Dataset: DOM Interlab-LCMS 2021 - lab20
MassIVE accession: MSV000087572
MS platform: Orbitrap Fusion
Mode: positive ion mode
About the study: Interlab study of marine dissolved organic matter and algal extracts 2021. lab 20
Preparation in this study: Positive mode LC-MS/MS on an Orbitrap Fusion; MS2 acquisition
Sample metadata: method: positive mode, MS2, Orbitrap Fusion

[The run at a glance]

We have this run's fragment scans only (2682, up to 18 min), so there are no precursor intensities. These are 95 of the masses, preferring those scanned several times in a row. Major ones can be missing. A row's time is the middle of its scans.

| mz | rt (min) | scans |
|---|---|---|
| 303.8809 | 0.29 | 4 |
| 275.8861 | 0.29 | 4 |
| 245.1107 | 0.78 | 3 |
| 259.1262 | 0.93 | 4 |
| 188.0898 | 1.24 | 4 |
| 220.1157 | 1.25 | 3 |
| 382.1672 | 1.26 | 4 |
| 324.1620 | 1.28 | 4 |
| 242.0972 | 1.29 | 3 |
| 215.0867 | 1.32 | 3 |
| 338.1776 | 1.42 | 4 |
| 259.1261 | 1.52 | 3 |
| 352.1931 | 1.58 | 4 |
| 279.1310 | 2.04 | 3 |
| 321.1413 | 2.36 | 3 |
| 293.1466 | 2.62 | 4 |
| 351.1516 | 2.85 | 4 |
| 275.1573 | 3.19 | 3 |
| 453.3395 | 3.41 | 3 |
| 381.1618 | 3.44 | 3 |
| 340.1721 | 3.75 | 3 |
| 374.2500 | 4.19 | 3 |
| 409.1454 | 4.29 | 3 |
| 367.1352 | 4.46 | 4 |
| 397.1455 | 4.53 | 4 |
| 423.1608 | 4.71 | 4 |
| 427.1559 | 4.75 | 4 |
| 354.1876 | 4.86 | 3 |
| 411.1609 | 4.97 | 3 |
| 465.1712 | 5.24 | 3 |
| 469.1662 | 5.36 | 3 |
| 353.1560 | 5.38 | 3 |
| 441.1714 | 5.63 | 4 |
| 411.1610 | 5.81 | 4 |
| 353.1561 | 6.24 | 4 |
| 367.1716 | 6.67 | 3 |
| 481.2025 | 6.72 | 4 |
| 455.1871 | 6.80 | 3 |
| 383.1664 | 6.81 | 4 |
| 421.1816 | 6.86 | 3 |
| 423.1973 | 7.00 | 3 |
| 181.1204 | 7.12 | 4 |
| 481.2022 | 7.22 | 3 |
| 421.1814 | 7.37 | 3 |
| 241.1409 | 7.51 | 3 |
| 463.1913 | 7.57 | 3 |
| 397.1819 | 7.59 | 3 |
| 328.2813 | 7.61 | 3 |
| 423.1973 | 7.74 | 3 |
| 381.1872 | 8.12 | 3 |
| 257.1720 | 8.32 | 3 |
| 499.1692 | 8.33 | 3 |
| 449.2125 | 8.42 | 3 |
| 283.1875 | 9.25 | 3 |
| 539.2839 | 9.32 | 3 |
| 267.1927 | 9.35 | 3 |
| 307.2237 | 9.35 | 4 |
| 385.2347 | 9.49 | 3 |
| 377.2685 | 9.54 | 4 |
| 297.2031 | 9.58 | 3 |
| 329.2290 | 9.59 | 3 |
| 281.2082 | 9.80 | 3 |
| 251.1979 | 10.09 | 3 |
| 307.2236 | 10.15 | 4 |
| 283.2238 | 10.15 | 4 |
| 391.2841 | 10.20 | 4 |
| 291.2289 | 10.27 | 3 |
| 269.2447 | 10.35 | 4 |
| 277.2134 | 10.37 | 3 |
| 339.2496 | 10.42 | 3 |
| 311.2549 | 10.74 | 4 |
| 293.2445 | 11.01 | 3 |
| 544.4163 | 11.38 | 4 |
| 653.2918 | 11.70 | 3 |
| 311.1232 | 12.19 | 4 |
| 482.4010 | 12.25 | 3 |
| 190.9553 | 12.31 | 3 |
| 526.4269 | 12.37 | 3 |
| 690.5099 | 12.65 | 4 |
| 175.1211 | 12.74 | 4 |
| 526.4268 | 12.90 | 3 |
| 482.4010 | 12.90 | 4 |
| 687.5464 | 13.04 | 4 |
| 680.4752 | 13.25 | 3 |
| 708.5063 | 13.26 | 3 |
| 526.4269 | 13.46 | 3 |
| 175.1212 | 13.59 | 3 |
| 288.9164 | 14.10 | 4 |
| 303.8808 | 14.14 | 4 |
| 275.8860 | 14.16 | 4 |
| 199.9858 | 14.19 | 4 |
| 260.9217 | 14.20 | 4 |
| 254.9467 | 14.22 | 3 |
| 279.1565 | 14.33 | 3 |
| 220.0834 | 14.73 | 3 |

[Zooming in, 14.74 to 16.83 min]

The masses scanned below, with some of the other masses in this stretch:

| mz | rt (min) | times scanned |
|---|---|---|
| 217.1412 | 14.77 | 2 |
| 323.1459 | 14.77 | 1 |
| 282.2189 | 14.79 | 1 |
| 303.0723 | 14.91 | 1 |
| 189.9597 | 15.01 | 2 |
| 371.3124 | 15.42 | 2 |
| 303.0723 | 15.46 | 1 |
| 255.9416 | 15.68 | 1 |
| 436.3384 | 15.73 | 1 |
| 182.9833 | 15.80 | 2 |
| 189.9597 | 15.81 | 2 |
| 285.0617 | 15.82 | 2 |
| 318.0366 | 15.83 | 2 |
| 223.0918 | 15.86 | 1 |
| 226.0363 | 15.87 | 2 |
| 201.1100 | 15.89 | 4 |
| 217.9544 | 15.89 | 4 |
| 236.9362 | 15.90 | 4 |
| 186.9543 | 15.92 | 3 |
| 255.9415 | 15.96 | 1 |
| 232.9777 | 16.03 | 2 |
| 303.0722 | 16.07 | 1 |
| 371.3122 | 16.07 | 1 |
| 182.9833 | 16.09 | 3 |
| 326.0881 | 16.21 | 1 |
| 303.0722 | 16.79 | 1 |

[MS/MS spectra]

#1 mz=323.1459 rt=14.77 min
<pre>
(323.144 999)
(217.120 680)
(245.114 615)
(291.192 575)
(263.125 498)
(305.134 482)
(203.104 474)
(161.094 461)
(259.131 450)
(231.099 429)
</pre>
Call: C17H23O6+; most likely C17H22O6 as [M+H]+. No structure assigned.
Fragment ions:
- 161.094 C11H13O+
- 203.104 C13H15O2+
- 217.120 C14H17O2+
- 231.099 C14H15O3+
- 245.114 C15H17O3+
- 259.131 C16H19O3+
- 263.125 C15H19O4+
- 305.134 C17H21O5+
- 323.144 C17H23O6+ (precursor)

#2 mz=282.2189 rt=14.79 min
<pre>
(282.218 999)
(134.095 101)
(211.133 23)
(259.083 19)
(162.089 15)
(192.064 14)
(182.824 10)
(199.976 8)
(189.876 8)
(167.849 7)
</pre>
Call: C20H28N+; most likely C20H27N as [M+H]+. No structure assigned.
Fragment ions:
- 134.095 C9H12N+
- 211.133 C15H17N+•
- 282.218 C20H28N+ (precursor)

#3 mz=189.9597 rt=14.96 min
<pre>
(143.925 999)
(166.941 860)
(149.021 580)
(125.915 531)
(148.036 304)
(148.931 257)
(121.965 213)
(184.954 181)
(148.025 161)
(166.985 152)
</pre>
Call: Reads as inorganic or metal-containing ion.

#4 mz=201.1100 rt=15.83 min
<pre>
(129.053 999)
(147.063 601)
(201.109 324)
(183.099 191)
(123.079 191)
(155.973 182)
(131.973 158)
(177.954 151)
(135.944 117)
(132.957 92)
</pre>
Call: C10H17O4+; most likely C10H16O4 as [M+H]+. No structure assigned.
Fragment ions:
- 123.079 C8H11O+
- 129.053 C6H9O3+
- 147.063 C6H11O4+
- 183.099 C10H15O3+
- 201.109 C10H17O4+ (precursor)

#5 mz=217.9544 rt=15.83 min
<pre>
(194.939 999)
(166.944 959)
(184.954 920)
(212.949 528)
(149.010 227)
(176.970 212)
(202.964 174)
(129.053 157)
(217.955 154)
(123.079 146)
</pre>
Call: Reads as inorganic or metal-containing ion.

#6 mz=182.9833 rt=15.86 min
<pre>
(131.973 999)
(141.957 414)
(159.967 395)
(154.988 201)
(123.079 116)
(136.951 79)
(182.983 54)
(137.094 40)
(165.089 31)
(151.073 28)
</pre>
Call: Reads as inorganic or metal-containing ion.

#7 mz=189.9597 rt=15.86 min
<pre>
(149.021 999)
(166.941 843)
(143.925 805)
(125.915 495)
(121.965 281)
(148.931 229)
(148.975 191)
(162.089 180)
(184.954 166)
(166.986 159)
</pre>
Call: Reads as inorganic or metal-containing ion.

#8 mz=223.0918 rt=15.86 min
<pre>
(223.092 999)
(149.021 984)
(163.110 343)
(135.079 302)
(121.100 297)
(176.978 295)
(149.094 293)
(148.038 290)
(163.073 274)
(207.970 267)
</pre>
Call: Ion formula C10H16NaO4+; adduct and structure open. Another ion of the same compound would help confirm this.

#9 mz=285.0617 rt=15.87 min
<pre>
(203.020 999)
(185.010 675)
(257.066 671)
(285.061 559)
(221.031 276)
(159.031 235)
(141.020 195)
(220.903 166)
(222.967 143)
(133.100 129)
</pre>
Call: Reads as metal adduct ion.

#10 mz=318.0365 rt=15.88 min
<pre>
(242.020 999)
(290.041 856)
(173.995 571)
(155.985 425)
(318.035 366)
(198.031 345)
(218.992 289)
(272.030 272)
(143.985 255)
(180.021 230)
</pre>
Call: Likely iron adduct ion: FeC11H18O7+.

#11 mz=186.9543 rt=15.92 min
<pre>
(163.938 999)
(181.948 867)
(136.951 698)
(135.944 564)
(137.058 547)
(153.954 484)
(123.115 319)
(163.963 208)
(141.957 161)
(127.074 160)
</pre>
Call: Reads as inorganic or metal-containing ion.

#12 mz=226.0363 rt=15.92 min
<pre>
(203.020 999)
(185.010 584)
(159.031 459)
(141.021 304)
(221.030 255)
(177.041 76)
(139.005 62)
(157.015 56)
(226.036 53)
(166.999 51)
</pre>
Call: Likely calcium adduct ion: CaC8H12NO4+.

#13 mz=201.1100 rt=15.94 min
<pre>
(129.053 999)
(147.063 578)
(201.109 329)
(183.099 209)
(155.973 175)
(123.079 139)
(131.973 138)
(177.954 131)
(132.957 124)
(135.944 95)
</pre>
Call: C10H17O4+; most likely C10H16O4 as [M+H]+. No structure assigned.
Fragment ions:
- 123.079 C8H11O+
- 129.053 C6H9O3+
- 147.063 C6H11O4+
- 183.099 C10H15O3+
- 201.109 C10H17O4+ (precursor)

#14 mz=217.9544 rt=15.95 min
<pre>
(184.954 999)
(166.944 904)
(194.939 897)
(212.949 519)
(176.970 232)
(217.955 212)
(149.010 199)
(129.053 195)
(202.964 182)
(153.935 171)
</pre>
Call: Reads as inorganic or metal-containing ion.

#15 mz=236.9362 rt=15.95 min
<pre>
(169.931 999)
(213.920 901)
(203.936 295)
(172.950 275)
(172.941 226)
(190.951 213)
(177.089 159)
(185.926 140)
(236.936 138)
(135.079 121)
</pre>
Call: Reads as inorganic or metal-containing ion.

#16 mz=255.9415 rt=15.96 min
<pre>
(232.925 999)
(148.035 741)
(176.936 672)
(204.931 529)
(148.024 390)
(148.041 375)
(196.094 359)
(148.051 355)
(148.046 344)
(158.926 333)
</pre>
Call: Reads as inorganic or metal-containing ion.

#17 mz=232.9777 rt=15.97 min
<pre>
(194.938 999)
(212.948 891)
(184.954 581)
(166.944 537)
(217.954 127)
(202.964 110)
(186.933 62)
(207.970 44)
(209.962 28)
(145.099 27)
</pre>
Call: Reads as inorganic or metal-containing ion.

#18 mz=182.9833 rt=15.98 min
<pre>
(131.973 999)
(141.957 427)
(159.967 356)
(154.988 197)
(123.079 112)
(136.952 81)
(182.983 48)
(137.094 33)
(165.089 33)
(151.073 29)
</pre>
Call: Reads as inorganic or metal-containing ion.

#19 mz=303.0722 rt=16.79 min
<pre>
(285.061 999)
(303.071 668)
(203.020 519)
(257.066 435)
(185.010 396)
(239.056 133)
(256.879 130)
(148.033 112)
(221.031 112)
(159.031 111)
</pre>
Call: Neutral losses: H2O to 285.061, CH2O2 to 257.066, CH2O2 + H2O to 239.056. No formula scored well. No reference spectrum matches.

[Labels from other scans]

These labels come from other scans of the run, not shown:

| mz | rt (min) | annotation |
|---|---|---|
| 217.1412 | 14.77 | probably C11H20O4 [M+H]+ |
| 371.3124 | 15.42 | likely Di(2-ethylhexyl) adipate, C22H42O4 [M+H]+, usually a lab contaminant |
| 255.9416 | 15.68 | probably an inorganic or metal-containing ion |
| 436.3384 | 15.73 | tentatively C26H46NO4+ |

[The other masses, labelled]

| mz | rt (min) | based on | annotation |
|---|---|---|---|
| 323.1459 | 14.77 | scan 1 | probably C17H22O6 [M+H]+ |
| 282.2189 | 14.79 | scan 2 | probably C20H27N [M+H]+ |
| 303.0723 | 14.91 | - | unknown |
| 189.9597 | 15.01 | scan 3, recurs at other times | probably an inorganic or metal-containing ion (perhaps background, or a peak's tail) |
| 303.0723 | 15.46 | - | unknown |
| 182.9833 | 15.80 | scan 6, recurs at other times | probably an inorganic or metal-containing ion (perhaps background, or a peak's tail) |
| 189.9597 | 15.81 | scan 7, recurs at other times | probably an inorganic or metal-containing ion (perhaps background, or a peak's tail) |
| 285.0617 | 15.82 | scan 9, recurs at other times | probably a metal adduct ion (perhaps background, or a peak's tail) |
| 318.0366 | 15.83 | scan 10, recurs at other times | probably an iron adduct ion (perhaps background, or a peak's tail) |
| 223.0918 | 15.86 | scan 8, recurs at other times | probably C10H16NaO4+ (perhaps background, or a peak's tail) |
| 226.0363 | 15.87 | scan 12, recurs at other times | probably a calcium adduct ion (perhaps background, or a peak's tail) |
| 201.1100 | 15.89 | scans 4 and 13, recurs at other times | probably C10H16O4 [M+H]+ (perhaps background, or a peak's tail) |
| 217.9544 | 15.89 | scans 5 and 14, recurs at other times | probably an inorganic or metal-containing ion (perhaps background, or a peak's tail) |
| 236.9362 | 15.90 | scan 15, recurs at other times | probably an inorganic or metal-containing ion (perhaps background, or a peak's tail) |
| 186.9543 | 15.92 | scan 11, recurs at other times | probably an inorganic or metal-containing ion (perhaps background, or a peak's tail) |
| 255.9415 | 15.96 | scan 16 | probably an inorganic or metal-containing ion |
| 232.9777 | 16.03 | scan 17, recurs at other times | probably an inorganic or metal-containing ion (perhaps background, or a peak's tail) |
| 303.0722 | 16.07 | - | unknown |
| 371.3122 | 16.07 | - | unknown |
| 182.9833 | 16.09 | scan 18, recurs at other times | probably an inorganic or metal-containing ion (perhaps background, or a peak's tail) |
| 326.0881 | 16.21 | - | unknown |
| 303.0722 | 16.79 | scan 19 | unknown |